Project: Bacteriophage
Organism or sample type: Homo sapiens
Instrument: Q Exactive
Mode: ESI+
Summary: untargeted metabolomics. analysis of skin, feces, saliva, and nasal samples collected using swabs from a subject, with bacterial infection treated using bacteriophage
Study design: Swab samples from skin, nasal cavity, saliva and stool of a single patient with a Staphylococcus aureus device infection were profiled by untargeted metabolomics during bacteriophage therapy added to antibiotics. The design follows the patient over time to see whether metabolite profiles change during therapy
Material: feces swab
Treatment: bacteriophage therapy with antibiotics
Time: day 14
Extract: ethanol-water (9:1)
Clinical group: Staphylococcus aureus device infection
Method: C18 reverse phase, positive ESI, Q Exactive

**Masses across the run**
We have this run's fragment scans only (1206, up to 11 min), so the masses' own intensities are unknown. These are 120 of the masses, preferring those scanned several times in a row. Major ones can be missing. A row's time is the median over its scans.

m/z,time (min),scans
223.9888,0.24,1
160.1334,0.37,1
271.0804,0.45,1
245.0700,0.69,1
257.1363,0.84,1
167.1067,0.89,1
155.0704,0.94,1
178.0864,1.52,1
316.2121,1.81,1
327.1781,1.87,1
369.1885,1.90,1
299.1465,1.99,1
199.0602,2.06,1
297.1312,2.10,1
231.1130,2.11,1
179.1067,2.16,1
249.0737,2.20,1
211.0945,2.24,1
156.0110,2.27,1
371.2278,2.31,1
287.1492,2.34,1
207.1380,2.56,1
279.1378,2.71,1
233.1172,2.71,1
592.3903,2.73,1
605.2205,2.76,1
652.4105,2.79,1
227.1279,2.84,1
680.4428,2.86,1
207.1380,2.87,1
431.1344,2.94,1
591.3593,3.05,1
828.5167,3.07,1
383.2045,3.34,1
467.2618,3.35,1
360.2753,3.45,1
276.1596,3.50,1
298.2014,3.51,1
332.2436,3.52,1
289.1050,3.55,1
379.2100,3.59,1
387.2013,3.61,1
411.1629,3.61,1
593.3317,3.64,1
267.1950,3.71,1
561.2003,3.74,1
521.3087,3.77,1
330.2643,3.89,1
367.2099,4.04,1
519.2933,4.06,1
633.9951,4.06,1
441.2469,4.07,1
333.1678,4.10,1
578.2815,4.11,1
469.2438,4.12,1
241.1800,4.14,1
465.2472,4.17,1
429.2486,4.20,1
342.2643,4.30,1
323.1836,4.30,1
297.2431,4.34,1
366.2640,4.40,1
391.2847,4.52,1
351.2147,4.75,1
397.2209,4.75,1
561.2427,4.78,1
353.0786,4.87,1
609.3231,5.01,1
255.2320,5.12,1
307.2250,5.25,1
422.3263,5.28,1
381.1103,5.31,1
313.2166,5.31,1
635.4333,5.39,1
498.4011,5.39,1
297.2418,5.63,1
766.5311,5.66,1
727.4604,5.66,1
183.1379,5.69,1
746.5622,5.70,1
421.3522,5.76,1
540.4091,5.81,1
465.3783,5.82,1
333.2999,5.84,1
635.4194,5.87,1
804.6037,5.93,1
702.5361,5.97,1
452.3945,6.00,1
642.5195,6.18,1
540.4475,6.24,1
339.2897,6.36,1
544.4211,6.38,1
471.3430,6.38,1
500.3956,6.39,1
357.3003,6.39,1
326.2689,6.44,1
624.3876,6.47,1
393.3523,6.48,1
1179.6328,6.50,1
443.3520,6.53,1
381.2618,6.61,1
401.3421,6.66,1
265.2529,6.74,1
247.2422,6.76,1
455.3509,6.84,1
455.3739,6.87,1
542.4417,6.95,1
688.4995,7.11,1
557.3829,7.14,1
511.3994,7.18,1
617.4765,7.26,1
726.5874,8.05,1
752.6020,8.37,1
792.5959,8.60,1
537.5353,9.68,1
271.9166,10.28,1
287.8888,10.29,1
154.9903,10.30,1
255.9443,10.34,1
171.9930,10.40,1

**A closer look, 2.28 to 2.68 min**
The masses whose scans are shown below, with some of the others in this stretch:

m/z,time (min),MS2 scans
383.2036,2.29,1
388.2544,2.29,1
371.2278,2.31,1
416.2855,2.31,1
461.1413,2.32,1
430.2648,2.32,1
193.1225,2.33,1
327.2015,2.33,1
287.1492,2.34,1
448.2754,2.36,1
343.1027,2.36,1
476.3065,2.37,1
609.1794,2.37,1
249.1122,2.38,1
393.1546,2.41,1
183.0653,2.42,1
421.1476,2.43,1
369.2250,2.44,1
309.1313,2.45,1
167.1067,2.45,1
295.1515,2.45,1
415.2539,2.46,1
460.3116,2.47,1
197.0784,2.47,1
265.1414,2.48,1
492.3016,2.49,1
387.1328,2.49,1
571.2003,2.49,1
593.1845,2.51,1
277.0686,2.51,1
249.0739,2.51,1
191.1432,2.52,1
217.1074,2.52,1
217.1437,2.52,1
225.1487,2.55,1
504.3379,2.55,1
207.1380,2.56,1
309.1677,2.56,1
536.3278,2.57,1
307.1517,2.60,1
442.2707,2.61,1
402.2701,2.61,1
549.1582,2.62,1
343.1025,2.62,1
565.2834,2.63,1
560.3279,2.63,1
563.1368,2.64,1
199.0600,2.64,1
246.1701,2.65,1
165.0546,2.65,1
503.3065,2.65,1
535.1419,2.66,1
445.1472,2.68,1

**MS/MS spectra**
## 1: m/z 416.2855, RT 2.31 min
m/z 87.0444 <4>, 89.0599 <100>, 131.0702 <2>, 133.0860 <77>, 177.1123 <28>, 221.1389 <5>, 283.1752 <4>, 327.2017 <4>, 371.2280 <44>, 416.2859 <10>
Ion C18H42NO9+, likely [M+NH4]+ of C18H38O9; structure open. Confidence 0.84. Likely class: Organooxygen compounds.
Ranked candidates for C18H38O9 [M+NH4]+: 3,6,9,12,15,18,21,24-octaoxahexacosan-1-ol, CCOCCOCCOCCOCCOCCOCCOCCOCCO 0.41 | none of these 0.59
Fragment ions: 89.0599 C4H9O2+ | 133.0860 C6H13O3+ | 177.1123 C8H17O4+ | 221.1389 C10H21O5+ | 371.2280 C16H35O9+ loss of C2H7N | 416.2859 C18H42NO9+ (precursor)

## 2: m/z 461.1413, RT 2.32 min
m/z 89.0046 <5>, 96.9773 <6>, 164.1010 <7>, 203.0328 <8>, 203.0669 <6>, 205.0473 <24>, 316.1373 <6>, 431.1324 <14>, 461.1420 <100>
The ion is C21H26NaO10+. This scan alone may not settle the call.

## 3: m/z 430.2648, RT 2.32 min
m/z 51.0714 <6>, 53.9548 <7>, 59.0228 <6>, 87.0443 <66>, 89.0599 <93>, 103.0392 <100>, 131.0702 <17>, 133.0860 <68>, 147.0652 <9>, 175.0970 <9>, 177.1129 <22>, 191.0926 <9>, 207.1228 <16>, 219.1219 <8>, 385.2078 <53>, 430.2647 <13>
Ion C18H40NO10+, likely [M+NH4]+ of C18H36O10; structure open. Confidence 0.93.
Ranked candidates for C18H36O10 [M+NH4]+: CCOC(=O)COCCOCCOCCOCCOCCOCCOCCO 0.35 | COC(=O)CCOCCOCCOCCOCCOCCOCCOCCO 0.13 | none of these 0.52
Fragment ions: 87.0443 C4H7O2+ | 89.0599 C4H9O2+ | 103.0392 C4H7O3+ | 131.0702 C6H11O3+ | 133.0860 C6H13O3+ | 147.0652 C6H11O4+ | 175.0970 C8H15O4+ | 177.1129 C8H17O4+ | 207.1228 C9H19O5+ | 219.1219 C10H19O5+ | 385.2078 C16H33O10+ loss of C2H7N | 430.2647 C18H40NO10+ (precursor)

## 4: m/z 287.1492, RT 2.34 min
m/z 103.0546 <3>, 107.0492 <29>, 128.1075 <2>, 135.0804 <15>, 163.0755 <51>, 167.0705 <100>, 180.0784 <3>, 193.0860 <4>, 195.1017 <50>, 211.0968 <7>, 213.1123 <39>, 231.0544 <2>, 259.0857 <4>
[M+H]+ of C14H22O6; best candidate, uncertain: COc1cc(CCCO)cc(OC)c1OC(CO)CO. Confidence 0.68. Likely class: Benzene and substituted derivatives.
Ranked candidates for C14H22O6 [M+H]+: COc1cc(CCCO)cc(OC)c1OC(CO)CO 0.68 | none of these 0.32
Fragment ions: 107.0492 C7H7O+ loss of C7H16O5 | 135.0804 C9H11O+ loss of C5H12O5 | 167.0705 C9H11O3+ loss of C5H12O3 | 193.0860 C11H13O3+ | 195.1017 C11H15O3+ loss of C3H8O3 | 211.0968 C11H15O4+ loss of C3H8O2 | 213.1123 C11H17O4+ loss of C3H6O2

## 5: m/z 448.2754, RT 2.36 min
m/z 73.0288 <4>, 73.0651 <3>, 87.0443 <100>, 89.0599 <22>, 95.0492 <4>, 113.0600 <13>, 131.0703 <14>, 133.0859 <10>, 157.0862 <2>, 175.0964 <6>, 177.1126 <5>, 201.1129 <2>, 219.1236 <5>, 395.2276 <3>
Tentative composition C18H42NO11+. Confidence 0.66.
Fragment ions: 73.0288 C3H5O2+ | 87.0443 C4H7O2+ | 89.0599 C4H9O2+ | 95.0492 C6H7O+ | 113.0600 C6H9O2+ | 131.0703 C6H11O3+ | 133.0859 C6H13O3+ | 175.0964 C8H15O4+ | 177.1126 C8H17O4+ | 219.1236 C10H19O5+

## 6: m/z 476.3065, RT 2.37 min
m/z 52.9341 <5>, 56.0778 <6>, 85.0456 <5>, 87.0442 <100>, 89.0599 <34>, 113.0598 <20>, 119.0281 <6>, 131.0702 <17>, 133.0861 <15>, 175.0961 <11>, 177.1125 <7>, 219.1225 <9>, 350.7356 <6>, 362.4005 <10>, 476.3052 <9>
[M+NH4]+ of C20H42O11, probably decaethylene glycol, OCCOCCOCCOCCOCCOCCOCCOCCOCCOCCO. Confidence 0.71. Likely class: Organooxygen compounds.
Ranked candidates for C20H42O11 [M+NH4]+: decaethylene glycol, OCCOCCOCCOCCOCCOCCOCCOCCOCCOCCO 0.71 | COC(COCCOCCOCCOCCOCCOCCOCCOCCO)OC 0.03 | none of these 0.26
Fragment ions: 87.0442 C4H7O2+ | 89.0599 C4H9O2+ (piece *CCOCCO) | 113.0598 C6H9O2+ | 131.0702 C6H11O3+ | 133.0861 C6H13O3+ (piece *CCOCCOCCO) | 175.0961 C8H15O4+ | 177.1125 C8H17O4+ (piece *CCOCCOCCOCCO) | 219.1225 C10H19O5+ | 476.3052 C20H46NO11+ (precursor)

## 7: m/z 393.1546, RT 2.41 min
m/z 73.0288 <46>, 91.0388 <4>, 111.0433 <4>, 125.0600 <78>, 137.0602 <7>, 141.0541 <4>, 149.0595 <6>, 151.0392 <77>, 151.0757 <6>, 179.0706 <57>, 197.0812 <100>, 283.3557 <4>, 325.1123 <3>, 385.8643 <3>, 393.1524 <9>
The ion is C20H25O8+. Confidence 1.00. Likely class: Organooxygen compounds.
Fragment ions: 73.0288 C3H5O2+ | 111.0433 C6H7O2+ | 125.0600 C7H9O2+ | 137.0602 C8H9O2+ | 141.0541 C7H9O3+ | 149.0595 C9H9O2+ | 151.0392 C8H7O3+ | 151.0757 C9H11O2+ | 179.0706 C10H11O3+ | 197.0812 C10H13O4+ loss of C10H12O4 | 393.1524 C20H25O8+ (precursor)

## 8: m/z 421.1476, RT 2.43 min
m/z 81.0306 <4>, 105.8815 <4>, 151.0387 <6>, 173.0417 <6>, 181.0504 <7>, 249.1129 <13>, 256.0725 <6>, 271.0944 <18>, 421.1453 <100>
Tentative composition C19H26NaO9+. Confidence 0.89.
Fragment ions: 81.0306 C3H6NaO+ | 151.0387 C8H7O3+ | 173.0417 C5H10NaO5+ | 181.0504 C9H9O4+ | 249.1129 C14H17O4+ loss of C5H9NaO5 | 271.0944 C14H16NaO4+ loss of C5H10O5 | 421.1453 C19H26NaO9+ (precursor)

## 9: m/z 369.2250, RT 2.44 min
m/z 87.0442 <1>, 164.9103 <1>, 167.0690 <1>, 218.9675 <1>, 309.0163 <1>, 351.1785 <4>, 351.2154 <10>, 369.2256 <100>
Ion C18H34NaO6+, likely [M+Na]+ of C18H34O6; structure open. Confidence 0.96.
Ranked candidates for C18H34O6 [M+Na]+: Phloionic acid, O=C(O)CCCCCCCC(O)C(O)CCCCCCCC(=O)O 0.14 | 13-(2,3-dihydroxycyclopentyl)-6,7-dihydroxytridecanoic acid, O=C(O)CCCCC(O)C(O)CCCCCCC1CCC(O)C1O 0.03 | none of these 0.83
Fragment ions: 87.0442 C4H7O2+ | 167.0690 C7H12NaO3+ | 351.2154 C18H32NaO5+ loss of H2O | 369.2256 C18H34NaO6+ (precursor)

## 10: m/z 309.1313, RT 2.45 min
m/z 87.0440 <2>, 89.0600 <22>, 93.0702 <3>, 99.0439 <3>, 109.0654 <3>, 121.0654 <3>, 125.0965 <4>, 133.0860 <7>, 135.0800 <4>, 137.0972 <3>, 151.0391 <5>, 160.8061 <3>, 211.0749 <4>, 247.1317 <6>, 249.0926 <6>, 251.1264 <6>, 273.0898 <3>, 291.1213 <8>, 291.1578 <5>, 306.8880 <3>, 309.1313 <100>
Tentative composition C14H22NaO6+. Confidence 0.78.
Fragment ions: 87.0440 C4H7O2+ | 89.0600 C4H9O2+ | 93.0702 C7H9+ | 99.0439 C5H7O2+ | 109.0654 C7H9O+ | 121.0654 C8H9O+ loss of C6H13NaO5 | 125.0965 C8H13O+ loss of C6H9NaO5 | 133.0860 C6H13O3+ loss of C8H9NaO3 | 135.0800 C9H11O+ loss of C5H11NaO5 | 137.0972 C9H13O+ loss of C5H9NaO5 | 151.0391 C8H7O3+ | 247.1317 C13H20NaO3+ loss of CH2O3 | 251.1264 C12H20NaO4+ loss of C2H2O2 | 291.1213 C14H20NaO5+ loss of H2O | 309.1313 C14H22NaO6+ (precursor)

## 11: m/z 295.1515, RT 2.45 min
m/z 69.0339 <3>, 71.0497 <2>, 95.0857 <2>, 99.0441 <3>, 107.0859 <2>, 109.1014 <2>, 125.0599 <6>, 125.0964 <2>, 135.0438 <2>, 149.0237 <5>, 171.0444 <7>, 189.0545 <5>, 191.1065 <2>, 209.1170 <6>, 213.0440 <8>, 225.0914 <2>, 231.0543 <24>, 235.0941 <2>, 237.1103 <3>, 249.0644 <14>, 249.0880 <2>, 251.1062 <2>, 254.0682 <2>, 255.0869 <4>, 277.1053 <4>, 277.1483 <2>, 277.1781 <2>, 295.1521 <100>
Tentative composition C14H24NaO5+. This scan alone may not settle the call.

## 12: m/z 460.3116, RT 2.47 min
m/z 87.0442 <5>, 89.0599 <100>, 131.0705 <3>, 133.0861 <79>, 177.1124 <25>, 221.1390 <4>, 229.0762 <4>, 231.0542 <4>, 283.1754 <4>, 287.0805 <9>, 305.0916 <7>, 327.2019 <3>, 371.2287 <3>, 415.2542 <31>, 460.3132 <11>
[M+NH4]+ of C20H42O10; best candidate, uncertain: PEG-10EO, CCOCCOCCOCCOCCOCCOCCOCCOCCOCCO. Confidence 0.54. Likely class: Organooxygen compounds.
Ranked candidates for C20H42O10 [M+NH4]+: PEG-10EO, CCOCCOCCOCCOCCOCCOCCOCCOCCOCCO 0.54 | none of these 0.46
Fragment ions: 87.0442 C4H7O2+ | 89.0599 C4H9O2+ | 133.0861 C6H13O3+ | 177.1124 C8H17O4+ | 221.1390 C10H21O5+ | 415.2542 C18H39O10+ loss of C2H7N | 460.3132 C20H46NO10+ (precursor)

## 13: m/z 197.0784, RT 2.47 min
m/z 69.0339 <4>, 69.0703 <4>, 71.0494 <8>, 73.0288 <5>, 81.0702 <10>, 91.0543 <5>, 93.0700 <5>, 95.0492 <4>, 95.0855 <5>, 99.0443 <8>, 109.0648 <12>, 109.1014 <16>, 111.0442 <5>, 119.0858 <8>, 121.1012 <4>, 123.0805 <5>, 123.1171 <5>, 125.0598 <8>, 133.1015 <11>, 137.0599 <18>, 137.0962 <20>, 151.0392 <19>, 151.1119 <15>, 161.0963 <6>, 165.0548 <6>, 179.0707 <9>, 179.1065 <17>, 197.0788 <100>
Tentative composition C8H14NaO4+. Confidence 0.76.
Ranked candidates for C8H14O4 [M+Na]+: Suberic acid, O=C(O)CCCCCCC(=O)O 0.13 | none of these 0.87
Fragment ions: 69.0339 C4H5O+ loss of C4H9NaO3 | 69.0703 C5H9+ loss of C3H5NaO4 | 71.0494 C4H7O+ loss of C4H7NaO3 | 73.0288 C3H5O2+ loss of C5H9NaO2 | 81.0702 C6H9+ loss of C2H5NaO4 | 91.0543 C7H7+ | 93.0700 C7H9+ | 95.0492 C6H7O+ | 95.0855 C7H11+ loss of CH3NaO4 | 99.0443 C5H7O2+ loss of C3H7NaO2 | 109.0648 C7H9O+ | 111.0442 C6H7O2+ | 123.0805 C8H11O+ | 125.0598 C7H9O2+ | 137.0599 C8H9O2+ | 197.0788 C8H14NaO4+ (precursor)

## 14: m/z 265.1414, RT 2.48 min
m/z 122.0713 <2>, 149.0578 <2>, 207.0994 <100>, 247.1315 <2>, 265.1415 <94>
Ion C13H22NaO4+, likely [M+Na]+ of C13H22O4; structure open. Confidence 0.87.
Fragment ions: 207.0994 C10H16NaO3+ loss of C3H6O | 265.1415 C13H22NaO4+ (precursor)

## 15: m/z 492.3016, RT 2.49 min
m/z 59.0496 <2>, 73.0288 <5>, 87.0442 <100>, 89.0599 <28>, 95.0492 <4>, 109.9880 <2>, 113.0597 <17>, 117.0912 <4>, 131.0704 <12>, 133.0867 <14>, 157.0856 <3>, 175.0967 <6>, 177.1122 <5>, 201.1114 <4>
[M+NH4]+ of C20H42O12; a weak lead is OCCOCCOCCOCCOCCOOCCOCCOCCOCCOCCO or something close to it. Confidence 0.52. Likely class: Organooxygen compounds.
Ranked candidates for C20H42O12 [M+NH4]+: OCCOCCOCCOCCOCCOOCCOCCOCCOCCOCCO 0.20 | none of these 0.80
Fragment ions: 73.0288 C3H5O2+ | 87.0442 C4H7O2+ | 89.0599 C4H9O2+ | 95.0492 C6H7O+ | 113.0597 C6H9O2+ | 117.0912 C6H13O2+ | 131.0704 C6H11O3+ | 133.0867 C6H13O3+ | 175.0967 C8H15O4+ | 177.1122 C8H17O4+ | 201.1114 C10H17O4+

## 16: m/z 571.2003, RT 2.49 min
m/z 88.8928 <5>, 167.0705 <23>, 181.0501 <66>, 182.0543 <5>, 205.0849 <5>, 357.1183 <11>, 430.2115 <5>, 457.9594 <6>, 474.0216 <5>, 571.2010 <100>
Tentative composition C26H35O14+. This ion alone may not settle the call. Confidence 0.70.
Fragment ions: 167.0705 C9H11O3+ | 181.0501 C9H9O4+ | 357.1183 C16H21O9+ | 571.2010 C26H35O14+ (precursor)

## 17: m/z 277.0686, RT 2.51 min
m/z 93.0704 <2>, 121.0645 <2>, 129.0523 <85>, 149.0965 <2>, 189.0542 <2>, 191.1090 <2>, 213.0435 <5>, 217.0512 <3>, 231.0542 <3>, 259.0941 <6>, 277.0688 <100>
[M+Na]+ of C12H14O6; best candidate, uncertain: 2-[2-(2-hydroxyethoxy)ethoxycarbonyl]benzoic acid, O=C(O)c1ccccc1C(=O)OCCOCCO. Confidence 0.61. Likely class: Benzene and substituted derivatives.
Ranked candidates for C12H14O6 [M+Na]+: 2-[2-(2-hydroxyethoxy)ethoxycarbonyl]benzoic acid, O=C(O)c1ccccc1C(=O)OCCOCCO 0.61 | none of these 0.39
Fragment ions: 129.0523 C4H10NaO3+ loss of C8H4O3 | 277.0688 C12H14NaO6+ (precursor)

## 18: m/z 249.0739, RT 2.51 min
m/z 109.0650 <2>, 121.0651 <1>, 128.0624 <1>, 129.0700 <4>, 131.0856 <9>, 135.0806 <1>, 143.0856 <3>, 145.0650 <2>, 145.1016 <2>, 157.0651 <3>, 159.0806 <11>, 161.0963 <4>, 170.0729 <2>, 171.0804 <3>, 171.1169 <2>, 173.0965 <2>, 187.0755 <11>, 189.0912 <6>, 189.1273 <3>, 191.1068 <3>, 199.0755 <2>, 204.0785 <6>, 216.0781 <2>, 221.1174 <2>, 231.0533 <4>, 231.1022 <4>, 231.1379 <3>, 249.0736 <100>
Small ions: 143.0856 C11H11+, 135.0806 C9H11O+, 131.0856 C10H11+, 121.0651 C8H9O+, 109.0650 C7H9O+.

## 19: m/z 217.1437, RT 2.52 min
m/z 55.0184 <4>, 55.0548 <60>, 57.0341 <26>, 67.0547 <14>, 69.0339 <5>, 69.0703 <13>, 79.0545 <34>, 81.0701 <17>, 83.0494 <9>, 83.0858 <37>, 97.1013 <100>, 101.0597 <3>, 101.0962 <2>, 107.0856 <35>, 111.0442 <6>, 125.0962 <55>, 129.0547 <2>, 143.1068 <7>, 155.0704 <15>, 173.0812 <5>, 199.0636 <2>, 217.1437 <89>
Tentatively the lipid MG 8:0;O (C11H22O5, [M+H-H2O]+). Confidence 0.78.
Fragment ions: 55.0548 C4H7+ loss of C7H14O4 | 57.0341 C3H5O+ loss of C8H16O3 | 67.0547 C5H7+ loss of C6H14O4 | 69.0339 C4H5O+ loss of C7H16O3 | 69.0703 C5H9+ loss of C6H12O4 | 79.0545 C6H7+ | 81.0701 C6H9+ loss of C5H12O4 | 83.0494 C5H7O+ loss of C6H14O3 | 83.0858 C6H11+ loss of C5H10O4 | 97.1013 C7H13+ loss of C4H8O4 | 107.0856 C8H11+ | 111.0442 C6H7O2+ | 125.0962 C8H13O+ loss of C3H8O3 | 143.1068 C8H15O2+ loss of C3H6O2 | 155.0704 C8H11O3+ | 173.0812 C8H13O4+ loss of C3H8 | 217.1437 C11H21O4+ (precursor)

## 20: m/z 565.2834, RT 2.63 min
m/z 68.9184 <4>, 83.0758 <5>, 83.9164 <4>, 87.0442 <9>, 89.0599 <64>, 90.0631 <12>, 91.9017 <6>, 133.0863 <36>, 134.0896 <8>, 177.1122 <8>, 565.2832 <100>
Ion C24H46NaO13+, likely [M+Na]+ of C24H46O13; structure open. This ion alone may not settle the call. Confidence 0.89.
Fragment ions: 87.0442 C4H7O2+ | 89.0599 C4H9O2+ | 133.0863 C6H13O3+ | 177.1122 C8H17O4+ | 565.2832 C24H46NaO13+ (precursor)

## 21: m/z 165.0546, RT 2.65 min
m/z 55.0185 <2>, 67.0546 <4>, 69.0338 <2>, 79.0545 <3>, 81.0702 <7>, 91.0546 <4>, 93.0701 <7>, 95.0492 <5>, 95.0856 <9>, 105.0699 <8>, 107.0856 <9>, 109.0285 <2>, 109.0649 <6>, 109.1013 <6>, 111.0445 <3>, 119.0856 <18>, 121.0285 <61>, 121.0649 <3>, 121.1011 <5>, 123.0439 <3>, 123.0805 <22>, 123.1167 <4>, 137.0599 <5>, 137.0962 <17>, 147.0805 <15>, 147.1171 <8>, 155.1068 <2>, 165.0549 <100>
The ion is C9H9O3+.

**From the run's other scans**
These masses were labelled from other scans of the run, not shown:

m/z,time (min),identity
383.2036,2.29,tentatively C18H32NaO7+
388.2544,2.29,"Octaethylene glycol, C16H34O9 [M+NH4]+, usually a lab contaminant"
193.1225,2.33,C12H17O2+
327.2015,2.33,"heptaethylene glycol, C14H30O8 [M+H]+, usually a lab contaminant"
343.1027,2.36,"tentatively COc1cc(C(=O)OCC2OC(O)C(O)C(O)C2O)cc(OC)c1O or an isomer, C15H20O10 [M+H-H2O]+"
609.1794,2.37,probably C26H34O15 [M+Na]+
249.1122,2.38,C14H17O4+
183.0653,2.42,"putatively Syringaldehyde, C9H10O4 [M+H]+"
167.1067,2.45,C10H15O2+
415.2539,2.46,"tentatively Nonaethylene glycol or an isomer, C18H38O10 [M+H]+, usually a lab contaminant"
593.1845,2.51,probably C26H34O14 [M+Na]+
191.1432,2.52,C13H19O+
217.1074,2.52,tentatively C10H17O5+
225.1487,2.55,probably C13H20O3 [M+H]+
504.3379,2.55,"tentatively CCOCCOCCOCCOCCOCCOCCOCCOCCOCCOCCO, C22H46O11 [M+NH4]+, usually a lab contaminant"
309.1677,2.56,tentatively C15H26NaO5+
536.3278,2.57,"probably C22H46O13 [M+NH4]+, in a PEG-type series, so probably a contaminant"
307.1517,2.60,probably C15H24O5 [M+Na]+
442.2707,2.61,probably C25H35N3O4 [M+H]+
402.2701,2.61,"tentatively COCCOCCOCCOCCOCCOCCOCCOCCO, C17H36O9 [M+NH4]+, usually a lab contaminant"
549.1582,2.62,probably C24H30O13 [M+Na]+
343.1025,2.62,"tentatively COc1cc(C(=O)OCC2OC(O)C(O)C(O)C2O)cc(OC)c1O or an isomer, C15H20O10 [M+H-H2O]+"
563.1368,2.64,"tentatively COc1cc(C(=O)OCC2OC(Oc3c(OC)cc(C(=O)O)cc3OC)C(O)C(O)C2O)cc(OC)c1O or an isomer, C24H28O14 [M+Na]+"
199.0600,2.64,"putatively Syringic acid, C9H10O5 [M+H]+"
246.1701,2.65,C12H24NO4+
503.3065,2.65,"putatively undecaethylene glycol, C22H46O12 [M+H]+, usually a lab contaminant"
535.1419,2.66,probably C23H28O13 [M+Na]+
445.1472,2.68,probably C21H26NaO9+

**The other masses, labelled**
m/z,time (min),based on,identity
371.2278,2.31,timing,"probably [M+H]+ of the molecule that gives 388.2544 (Octaethylene glycol), usually a lab contaminant"
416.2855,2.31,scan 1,"probably C18H38O9 [M+NH4]+, in a PEG-type series, so probably a contaminant"
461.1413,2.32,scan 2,probably C21H26NaO10+
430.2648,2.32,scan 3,probably C18H36O10 [M+NH4]+
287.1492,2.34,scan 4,"tentatively COc1cc(CCCO)cc(OC)c1OC(CO)CO, C14H22O6 [M+H]+"
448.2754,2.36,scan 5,"tentatively C18H42NO11+, in a PEG-type series, so probably a contaminant"
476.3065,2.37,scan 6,"likely decaethylene glycol, C20H42O11 [M+NH4]+, usually a lab contaminant"
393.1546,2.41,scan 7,C20H25O8+
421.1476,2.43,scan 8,tentatively C19H26NaO9+
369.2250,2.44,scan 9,probably C18H34O6 [M+Na]+
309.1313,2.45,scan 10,tentatively C14H22NaO6+
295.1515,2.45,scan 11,tentatively C14H24NaO5+
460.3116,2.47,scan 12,"tentatively PEG-10EO, C20H42O10 [M+NH4]+, usually a lab contaminant"
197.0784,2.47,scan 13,tentatively C8H14NaO4+
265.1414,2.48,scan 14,probably C13H22O4 [M+Na]+
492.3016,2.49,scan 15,"tentatively OCCOCCOCCOCCOCCOOCCOCCOCCOCCOCCO or an isomer, C20H42O12 [M+NH4]+, usually a lab contaminant"
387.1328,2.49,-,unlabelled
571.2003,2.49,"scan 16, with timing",probably [M+H]+ of the molecule that gives 593.1845 (C26H34O14)
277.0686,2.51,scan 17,"tentatively 2-[2-(2-hydroxyethoxy)ethoxycarbonyl]benzoic acid, C12H14O6 [M+Na]+, usually a lab contaminant"
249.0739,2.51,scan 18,unlabelled
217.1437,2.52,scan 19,"tentatively MG 8:0;O, C11H22O5 [M+H-H2O]+"
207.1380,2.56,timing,probably [M+H-H2O]+ of the molecule that gives 225.1487 (C13H20O3)
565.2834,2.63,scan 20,probably C24H46O13 [M+Na]+
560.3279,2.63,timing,probably [M+NH4]+ of the molecule that gives 565.2834 (C24H46O13)
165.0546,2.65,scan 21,probably C9H9O3+

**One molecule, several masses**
- At 2.29 min, 2 masses probably come from one molecule, Octaethylene glycol (C16H34O9), usually a lab contaminant: 388.2544 [M+NH4]+ and 371.2278 [M+H]+.
- At 2.51 min, 2 masses probably come from one molecule, C26H34O14: 593.1845 [M+Na]+ and 571.2003 [M+H]+.
- At 2.55 min, 2 masses probably come from one molecule, C13H20O3: 225.1487 [M+H]+ and 207.1380 [M+H-H2O]+.
- At 2.63 min, 2 masses probably come from one molecule, C24H46O13: 565.2834 [M+Na]+ and 560.3279 [M+NH4]+.